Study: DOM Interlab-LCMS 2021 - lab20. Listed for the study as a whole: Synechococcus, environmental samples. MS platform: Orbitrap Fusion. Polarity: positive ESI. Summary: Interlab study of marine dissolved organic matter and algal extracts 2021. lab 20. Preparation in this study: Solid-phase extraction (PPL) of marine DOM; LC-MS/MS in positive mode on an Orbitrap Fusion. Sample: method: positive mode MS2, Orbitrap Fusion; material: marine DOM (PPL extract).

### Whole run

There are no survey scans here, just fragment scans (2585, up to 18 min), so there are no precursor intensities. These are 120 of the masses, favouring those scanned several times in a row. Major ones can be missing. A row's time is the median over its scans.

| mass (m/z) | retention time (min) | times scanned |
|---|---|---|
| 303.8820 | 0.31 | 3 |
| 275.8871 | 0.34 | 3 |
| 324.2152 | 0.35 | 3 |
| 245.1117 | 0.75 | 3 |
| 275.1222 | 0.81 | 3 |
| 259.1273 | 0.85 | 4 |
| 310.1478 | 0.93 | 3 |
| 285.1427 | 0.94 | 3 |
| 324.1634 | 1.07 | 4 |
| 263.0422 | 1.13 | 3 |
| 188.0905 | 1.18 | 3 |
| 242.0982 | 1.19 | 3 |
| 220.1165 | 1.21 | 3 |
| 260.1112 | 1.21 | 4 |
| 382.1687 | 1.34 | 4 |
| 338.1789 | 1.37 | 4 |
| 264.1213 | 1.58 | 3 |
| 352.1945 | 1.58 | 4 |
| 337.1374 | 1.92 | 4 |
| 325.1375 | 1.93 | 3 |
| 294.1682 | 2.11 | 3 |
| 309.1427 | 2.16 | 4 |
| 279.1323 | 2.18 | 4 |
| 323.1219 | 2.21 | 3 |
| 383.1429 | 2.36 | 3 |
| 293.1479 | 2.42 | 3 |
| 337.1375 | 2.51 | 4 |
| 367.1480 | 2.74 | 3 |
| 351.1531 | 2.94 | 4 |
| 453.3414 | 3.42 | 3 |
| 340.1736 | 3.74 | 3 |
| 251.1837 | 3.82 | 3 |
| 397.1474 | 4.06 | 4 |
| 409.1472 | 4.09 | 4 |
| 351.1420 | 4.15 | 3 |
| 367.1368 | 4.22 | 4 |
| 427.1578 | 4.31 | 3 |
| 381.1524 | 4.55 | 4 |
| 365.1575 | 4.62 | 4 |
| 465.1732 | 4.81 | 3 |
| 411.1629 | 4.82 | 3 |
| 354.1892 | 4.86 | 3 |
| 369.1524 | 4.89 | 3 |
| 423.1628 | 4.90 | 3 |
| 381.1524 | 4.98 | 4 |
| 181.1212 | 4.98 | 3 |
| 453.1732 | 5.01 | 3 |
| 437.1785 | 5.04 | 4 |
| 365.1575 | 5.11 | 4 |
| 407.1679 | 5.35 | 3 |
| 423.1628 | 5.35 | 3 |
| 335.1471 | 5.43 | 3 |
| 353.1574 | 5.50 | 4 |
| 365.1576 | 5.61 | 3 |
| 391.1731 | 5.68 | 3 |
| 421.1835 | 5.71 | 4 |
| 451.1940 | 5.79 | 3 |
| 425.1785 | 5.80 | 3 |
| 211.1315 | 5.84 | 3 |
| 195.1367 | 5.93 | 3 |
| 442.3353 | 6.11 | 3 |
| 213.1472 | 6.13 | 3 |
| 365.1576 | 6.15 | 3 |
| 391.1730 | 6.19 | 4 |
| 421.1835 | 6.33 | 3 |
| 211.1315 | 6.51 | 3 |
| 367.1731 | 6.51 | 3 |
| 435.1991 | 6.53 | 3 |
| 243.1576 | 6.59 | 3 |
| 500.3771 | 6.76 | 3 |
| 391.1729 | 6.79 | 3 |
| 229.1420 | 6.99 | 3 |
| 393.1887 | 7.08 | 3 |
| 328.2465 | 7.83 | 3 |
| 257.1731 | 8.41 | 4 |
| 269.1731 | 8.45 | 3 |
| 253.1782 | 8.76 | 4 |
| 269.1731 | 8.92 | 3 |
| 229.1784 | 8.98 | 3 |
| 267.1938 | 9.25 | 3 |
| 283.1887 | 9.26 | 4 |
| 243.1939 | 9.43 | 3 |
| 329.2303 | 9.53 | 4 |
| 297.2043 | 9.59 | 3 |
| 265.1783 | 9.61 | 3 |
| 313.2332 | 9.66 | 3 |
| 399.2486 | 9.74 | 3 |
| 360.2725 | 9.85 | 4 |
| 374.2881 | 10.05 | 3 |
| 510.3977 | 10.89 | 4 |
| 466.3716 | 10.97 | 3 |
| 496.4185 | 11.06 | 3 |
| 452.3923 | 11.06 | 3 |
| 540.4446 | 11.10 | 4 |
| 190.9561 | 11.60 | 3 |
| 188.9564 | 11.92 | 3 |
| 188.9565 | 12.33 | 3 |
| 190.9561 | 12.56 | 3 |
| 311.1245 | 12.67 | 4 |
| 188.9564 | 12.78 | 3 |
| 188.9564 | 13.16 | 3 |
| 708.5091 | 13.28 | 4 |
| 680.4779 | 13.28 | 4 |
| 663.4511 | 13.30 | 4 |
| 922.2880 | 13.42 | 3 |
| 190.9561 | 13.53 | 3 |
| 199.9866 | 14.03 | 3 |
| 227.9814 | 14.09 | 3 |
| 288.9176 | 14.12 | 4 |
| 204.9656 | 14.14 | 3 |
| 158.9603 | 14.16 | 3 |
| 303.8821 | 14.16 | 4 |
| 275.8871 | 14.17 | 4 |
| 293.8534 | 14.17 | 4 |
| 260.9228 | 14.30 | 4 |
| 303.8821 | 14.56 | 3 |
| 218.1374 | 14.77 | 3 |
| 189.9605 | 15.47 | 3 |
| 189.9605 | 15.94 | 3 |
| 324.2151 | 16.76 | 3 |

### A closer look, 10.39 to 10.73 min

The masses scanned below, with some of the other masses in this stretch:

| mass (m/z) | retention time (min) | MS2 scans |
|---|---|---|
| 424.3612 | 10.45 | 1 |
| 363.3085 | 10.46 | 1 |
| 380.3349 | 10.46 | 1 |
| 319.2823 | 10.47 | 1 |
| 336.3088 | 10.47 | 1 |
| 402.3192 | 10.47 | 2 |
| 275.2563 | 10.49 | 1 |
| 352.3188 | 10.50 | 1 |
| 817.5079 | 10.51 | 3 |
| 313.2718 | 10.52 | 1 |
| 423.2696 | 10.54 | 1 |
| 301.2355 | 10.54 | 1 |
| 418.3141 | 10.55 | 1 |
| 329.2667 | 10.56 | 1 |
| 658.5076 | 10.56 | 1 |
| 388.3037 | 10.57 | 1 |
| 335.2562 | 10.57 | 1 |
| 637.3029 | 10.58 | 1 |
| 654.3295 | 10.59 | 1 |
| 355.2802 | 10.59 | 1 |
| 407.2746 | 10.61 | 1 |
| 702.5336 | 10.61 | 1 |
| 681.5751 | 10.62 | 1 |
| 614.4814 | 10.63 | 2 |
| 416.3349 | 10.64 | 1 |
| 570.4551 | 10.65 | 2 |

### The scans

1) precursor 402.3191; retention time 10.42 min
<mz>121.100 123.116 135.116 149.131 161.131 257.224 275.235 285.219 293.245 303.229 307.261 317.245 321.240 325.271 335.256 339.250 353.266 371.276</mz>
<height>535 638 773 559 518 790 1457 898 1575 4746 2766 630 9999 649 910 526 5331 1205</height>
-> Composition C22H44NO5+; not identified further.

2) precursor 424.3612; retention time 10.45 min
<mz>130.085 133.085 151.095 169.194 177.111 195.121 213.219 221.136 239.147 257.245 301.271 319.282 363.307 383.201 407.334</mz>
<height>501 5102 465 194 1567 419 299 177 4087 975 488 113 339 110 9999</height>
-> Losses from the precursor: NH3 to 407.334. Assigned ions: 407.334 C22H47O6+, 239.147 C10H23O6+. Likely Laureth-5, CCCCCCCCCCCCOCCOCCOCCOCCOCCO or a close isomer (C22H46O6, [M+NH4]+). Class: Organooxygen compounds.

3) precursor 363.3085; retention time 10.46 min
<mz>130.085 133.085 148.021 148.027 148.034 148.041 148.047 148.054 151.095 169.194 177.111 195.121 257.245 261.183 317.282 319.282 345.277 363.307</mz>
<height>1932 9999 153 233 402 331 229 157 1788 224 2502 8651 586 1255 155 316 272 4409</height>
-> Composition C20H43O5+; not identified further. Class: Organooxygen compounds.

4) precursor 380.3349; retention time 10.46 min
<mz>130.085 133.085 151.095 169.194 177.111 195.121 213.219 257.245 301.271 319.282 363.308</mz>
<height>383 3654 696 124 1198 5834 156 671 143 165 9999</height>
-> Losses from the precursor: NH3 to 363.308. Fragments: 363.308 C20H43O5+, 195.121 C8H19O5+. Likely 3,6,9,12-Tetraoxatetracosan-1-ol, CCCCCCCCCCCCOCCOCCOCCOCCO or a close isomer (C20H42O5, [M+NH4]+). Class: Organooxygen compounds.

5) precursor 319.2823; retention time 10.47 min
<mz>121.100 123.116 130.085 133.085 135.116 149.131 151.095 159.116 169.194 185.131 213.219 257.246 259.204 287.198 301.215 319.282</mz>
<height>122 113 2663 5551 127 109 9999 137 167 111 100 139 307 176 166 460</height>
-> Triethylene Glycol Monododecyl Ether, CCCCCCCCCCCCOCCOCCOCCO or a close isomer (C18H38O4, [M+H]+). Class: Organooxygen compounds.

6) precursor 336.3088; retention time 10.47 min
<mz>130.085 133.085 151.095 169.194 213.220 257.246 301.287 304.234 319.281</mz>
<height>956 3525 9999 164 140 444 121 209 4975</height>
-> Appears at about the same time as scan 5, and the two masses fit one molecule, C18H38O4, as [M+H]+ there and [M+NH4]+ here. Losses from the precursor: NH3 to 319.281. Likely Triethylene Glycol Monododecyl Ether, CCCCCCCCCCCCOCCOCCOCCO or a close isomer (C18H38O4, [M+NH4]+). Class: Organooxygen compounds.

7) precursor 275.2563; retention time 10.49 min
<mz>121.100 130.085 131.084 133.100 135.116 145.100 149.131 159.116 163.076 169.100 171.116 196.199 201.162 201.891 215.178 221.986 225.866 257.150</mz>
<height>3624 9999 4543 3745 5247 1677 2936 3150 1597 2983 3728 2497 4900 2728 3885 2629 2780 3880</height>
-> No formula scored well. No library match.

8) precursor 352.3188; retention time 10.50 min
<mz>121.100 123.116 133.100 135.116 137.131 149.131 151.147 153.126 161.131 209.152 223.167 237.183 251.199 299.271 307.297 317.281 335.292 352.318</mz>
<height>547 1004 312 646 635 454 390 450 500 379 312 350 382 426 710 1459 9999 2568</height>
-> Composition C22H42NO2+; not identified further.

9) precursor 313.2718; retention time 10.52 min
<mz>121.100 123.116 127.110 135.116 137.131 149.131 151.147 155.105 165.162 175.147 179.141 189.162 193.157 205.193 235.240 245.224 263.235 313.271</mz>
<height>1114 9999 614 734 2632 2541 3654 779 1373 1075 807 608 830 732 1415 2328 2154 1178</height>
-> Ion C19H37O3+, likely [M+H]+ of C19H36O3; structure open. Class: Fatty Acyls.

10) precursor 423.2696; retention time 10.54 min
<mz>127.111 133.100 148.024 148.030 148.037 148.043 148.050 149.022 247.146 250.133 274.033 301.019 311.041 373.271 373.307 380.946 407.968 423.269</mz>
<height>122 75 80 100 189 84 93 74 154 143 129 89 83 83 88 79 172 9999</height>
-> Composition C22H40NaO6+; not identified further. This ion alone may not settle the call.

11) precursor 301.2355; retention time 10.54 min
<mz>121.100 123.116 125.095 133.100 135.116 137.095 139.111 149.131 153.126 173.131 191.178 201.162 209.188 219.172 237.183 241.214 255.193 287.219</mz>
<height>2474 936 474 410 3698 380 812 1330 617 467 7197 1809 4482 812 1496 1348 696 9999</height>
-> Ion C17H33O4+, likely [M+H]+ of C17H32O4; structure open.

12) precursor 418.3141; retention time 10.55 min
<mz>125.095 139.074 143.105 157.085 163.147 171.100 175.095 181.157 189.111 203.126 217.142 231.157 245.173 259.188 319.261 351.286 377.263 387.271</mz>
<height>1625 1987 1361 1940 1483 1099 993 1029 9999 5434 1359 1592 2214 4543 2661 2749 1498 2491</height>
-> Losses from the precursor: CH5N to 387.271. Fragments: 259.188 C14H27O4+, 203.126 C10H19O4+, 189.111 C9H17O4+. Ion C22H44NO6+, likely [M+NH4]+ of C22H40O6; structure open. Class: Fatty Acyls.

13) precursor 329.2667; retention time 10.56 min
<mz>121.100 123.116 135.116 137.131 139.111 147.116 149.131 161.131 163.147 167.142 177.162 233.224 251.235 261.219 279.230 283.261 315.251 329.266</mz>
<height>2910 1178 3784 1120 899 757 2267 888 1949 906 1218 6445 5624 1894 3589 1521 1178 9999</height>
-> Ion C19H37O4+, likely [M+H]+ of C19H36O4; structure open.

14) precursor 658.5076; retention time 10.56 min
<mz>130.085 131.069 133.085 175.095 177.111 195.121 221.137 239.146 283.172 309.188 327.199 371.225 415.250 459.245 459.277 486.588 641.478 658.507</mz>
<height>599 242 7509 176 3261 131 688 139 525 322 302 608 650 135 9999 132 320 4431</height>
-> Assigned ions: 459.277 C20H43O11+, 415.250 C18H39O10+, 371.225 C16H35O9+, 221.137 C10H21O5+, 177.111 C8H17O4+, 133.085 C6H13O3+. Ion C33H72NO11+, likely [M+NH4]+ of C33H68O11; structure open.
Chance of each structure for C33H68O11 [M+NH4]+:
- CCCCCCCCCCCC(C)OCCOCCOCCOCCOCCOCCOCCOCCOCCOCCO 0.13
- C13-Alcohol-10-ethoxylate, CCCCCCCCCCCCCOCCOCCOCCOCCOCCOCCOCCOCCOCCOCCO 0.11
- something else 0.76

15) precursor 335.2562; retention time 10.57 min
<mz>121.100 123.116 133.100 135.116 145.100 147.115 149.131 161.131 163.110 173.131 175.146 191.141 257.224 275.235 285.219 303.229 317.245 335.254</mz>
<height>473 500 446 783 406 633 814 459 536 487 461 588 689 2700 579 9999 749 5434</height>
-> Assigned product ions: 303.229 C20H31O2+, 275.235 C19H31O+. Composition C21H35O3+; not identified further.

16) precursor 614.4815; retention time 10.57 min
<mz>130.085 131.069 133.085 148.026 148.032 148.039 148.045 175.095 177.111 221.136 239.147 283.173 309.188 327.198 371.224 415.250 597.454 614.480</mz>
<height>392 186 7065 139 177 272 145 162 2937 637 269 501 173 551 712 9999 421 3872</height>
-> Peaks explained: 415.250 C18H39O10+, 133.085 C6H13O3+. Ion C31H68NO10+, likely [M+NH4]+ of C31H64O10; structure open.
Chance of each structure for C31H64O10 [M+NH4]+:
- CCCCCCCCCCCCCOCCOCCOCCOCCOCCOCCOCCOCCOCCO 0.05
- CCCCCCCC(CCCCC)OCCOCCOCCOCCOCCOCCOCCOCCOCCO 0.05
- CCCCCCCCCCCC(C)OCCOCCOCCOCCOCCOCCOCCOCCOCCO (in silico) 0.03
- something else 0.87

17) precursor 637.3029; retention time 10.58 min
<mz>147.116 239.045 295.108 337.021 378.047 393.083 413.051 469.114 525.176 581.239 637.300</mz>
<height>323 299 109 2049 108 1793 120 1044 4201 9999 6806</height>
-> Losses from the precursor: C4H8 to 581.239. Tentative composition C33H51O8P2+. This ion alone may not settle the call.

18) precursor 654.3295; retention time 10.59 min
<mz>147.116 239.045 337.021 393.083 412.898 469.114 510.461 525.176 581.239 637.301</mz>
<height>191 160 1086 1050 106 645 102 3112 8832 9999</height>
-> Losses from the precursor: NH3 to 637.301. Assigned product ions: 637.301 C33H51O8P2+, 581.239 C29H43O8P2+, 525.176 C25H35O8P2+, 469.114 C21H27O8P2+, 393.083 C15H23O8P2+, 337.021 C11H15O8P2+. Tentatively CC(C)(C)c1ccc(OP2(=O)OCC3(CO2)COP(=O)(Oc2ccc(C(C)(C)C)cc2C(C)(C)C)OC3)c(C(C)(C)C)c1 (C33H50O8P2, [M+NH4]+).
Chance of each structure for C33H50O8P2 [M+NH4]+:
- CC(C)(C)c1ccc(OP2(=O)OCC3(CO2)COP(=O)(Oc2ccc(C(C)(C)C)cc2C(C)(C)C)OC3)c(C(C)(C)C)c1 0.63
- something else 0.37

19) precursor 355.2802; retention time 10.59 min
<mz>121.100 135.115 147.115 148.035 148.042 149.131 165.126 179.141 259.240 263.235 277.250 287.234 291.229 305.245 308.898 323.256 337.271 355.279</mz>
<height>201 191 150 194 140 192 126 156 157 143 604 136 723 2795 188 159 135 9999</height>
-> Low-mass fragments fit 149.131 C11H17+, 147.115 C11H15+, 135.115 C10H15+, 121.100 C9H13+. No formula scored well. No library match.

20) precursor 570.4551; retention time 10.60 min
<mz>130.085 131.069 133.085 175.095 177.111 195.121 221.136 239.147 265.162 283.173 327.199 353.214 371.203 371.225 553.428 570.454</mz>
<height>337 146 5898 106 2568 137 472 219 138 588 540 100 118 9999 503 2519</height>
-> Assigned product ions: 371.225 C16H35O9+, 283.173 C12H27O7+, 177.111 C8H17O4+, 133.085 C6H13O3+. Ion C29H64NO9+, likely [M+NH4]+ of C29H60O9; structure open.
Chance of each structure for C29H60O9 [M+NH4]+:
- CCCCCCCCCCCC(C)OCCOCCOCCOCCOCCOCCOCCOCCO 0.23
- CCCCCCCCCCCCCOCCOCCOCCOCCOCCOCCOCCOCCO 0.06
- CCCCCCC(CCCCCC)OCCOCCOCCOCCOCCOCCOCCOCCO (in silico) 0.03
- something else 0.68

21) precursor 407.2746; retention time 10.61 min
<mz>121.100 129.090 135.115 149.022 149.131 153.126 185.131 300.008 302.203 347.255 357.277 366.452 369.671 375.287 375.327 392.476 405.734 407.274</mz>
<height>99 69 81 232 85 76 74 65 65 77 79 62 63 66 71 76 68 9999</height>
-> Tentative composition C22H40NaO5+. This ion alone may not settle the call.

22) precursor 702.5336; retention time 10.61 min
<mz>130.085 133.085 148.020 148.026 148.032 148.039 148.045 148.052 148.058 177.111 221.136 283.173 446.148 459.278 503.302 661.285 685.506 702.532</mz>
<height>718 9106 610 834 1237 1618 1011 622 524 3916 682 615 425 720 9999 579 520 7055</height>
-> Low-mass fragments fit 133.085 C6H13O3+, 130.085 C6H12NO2+. No formula scored well. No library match.

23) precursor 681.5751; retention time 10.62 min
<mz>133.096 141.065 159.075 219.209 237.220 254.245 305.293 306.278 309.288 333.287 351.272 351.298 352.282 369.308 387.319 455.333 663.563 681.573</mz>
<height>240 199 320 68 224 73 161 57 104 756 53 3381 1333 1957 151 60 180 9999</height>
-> Ion C40H77N2O6+, likely [M+H]+ of C40H76N2O6; structure open.
Chance of each structure for C40H76N2O6 [M+H]+:
- CCCCCCCCCCCCCC(CC(=O)NC(CCCN)C(=O)O)OC(=O)CC(O)CCCCCCCC1CC1CCCCCC 0.45
- CCCCCCCCCCCCCC(CC(=O)NC(CCCN)C(=O)O)OC(=O)C(O)CCCCCCCCC1CC1CCCCCC 0.19
- something else 0.36

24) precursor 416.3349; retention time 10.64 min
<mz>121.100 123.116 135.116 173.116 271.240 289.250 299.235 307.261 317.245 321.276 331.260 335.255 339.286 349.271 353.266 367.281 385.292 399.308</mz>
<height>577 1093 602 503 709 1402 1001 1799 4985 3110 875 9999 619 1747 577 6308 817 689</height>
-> Fragments: 367.281 C22H39O4+, 335.255 C21H35O3+, 321.276 C21H37O2+, 317.245 C21H33O2+. Composition C23H46NO5+; not identified further.

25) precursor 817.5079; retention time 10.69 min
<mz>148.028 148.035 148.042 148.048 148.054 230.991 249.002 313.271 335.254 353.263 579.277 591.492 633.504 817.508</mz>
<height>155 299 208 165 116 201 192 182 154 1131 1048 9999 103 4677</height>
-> Tentatively the lipid SQDG 32:0 (C41H78O12S, [M+Na]+).

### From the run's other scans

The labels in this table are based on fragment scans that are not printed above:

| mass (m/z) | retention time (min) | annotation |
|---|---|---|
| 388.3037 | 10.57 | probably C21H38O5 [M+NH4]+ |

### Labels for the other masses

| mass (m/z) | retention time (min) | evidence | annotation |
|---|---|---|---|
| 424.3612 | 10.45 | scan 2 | likely Laureth-5 or an isomer, C22H46O6 [M+NH4]+, usually a lab contaminant |
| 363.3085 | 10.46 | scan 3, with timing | probably [M+H]+ of the molecule that gives 380.3349 (likely 3,6,9,12-Tetraoxatetracosan-1-ol or an isomer), usually a lab contaminant |
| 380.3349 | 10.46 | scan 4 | likely 3,6,9,12-Tetraoxatetracosan-1-ol or an isomer, C20H42O5 [M+NH4]+, usually a lab contaminant |
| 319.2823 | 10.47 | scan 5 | Triethylene Glycol Monododecyl Ether or an isomer, C18H38O4 [M+H]+, usually a lab contaminant |
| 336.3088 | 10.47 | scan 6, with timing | probably [M+NH4]+ of the molecule that gives 319.2823 (Triethylene Glycol Monododecyl Ether or an isomer), usually a lab contaminant |
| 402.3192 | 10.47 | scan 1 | C22H44NO5+ |
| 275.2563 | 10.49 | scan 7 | not assigned |
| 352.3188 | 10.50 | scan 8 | C22H42NO2+ |
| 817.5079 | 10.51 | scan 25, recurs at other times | tentatively SQDG 32:0, C41H78O12S [M+Na]+ (perhaps background, or a peak's tail) |
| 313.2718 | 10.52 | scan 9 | probably C19H36O3 [M+H]+ |
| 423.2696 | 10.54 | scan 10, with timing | probably [M+Na]+ of the molecule that gives 418.3141 (C22H40O6) |
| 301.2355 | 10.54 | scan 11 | probably C17H32O4 [M+H]+ |
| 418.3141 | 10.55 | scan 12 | probably C22H40O6 [M+NH4]+ |
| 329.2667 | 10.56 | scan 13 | probably C19H36O4 [M+H]+ |
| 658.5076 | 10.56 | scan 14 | probably C33H68O11 [M+NH4]+ |
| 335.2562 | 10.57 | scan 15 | C21H35O3+ |
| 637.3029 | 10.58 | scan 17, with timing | probably [M+H]+ of the molecule that gives 654.3295 (C33H50O8P2), usually a lab contaminant |
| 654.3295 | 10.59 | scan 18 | tentatively CC(C)(C)c1ccc(OP2(=O)OCC3(CO2)COP(=O)(Oc2ccc(C(C)(C)C)cc2C(C)(C)C)OC3)c(C(C)(C)C)c1, C33H50O8P2 [M+NH4]+, usually a lab contaminant |
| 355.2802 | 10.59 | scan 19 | not assigned |
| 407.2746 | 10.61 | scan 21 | tentatively C22H40NaO5+ |
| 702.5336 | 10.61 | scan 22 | not assigned |
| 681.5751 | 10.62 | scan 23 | probably C40H76N2O6 [M+H]+ |
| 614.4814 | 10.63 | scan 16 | probably C31H64O10 [M+NH4]+ |
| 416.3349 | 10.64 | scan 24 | C23H46NO5+ |
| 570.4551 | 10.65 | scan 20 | probably C29H60O9 [M+NH4]+ |

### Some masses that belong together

- At 10.46 min, 2 masses probably come from one molecule, likely 3,6,9,12-Tetraoxatetracosan-1-ol or an isomer (C20H42O5), usually a lab contaminant: 380.3349 [M+NH4]+ and 363.3085 [M+H]+.
- At 10.47 min, 2 masses probably come from one molecule, Triethylene Glycol Monododecyl Ether or an isomer (C18H38O4), usually a lab contaminant: 319.2823 [M+H]+ and 336.3088 [M+NH4]+.
- At 10.55 min, 2 masses probably come from one molecule, C22H40O6: 418.3141 [M+NH4]+ and 423.2696 [M+Na]+.
- At 10.59 min, 2 masses probably come from one molecule, tentatively CC(C)(C)c1ccc(OP2(=O)OCC3(CO2)COP(=O)(Oc2ccc(C(C)(C)C)cc2C(C)(C)C)OC3)c(C(C)(C)C)c1 (C33H50O8P2), usually a lab contaminant: 654.3295 [M+NH4]+ and 637.3029 [M+H]+.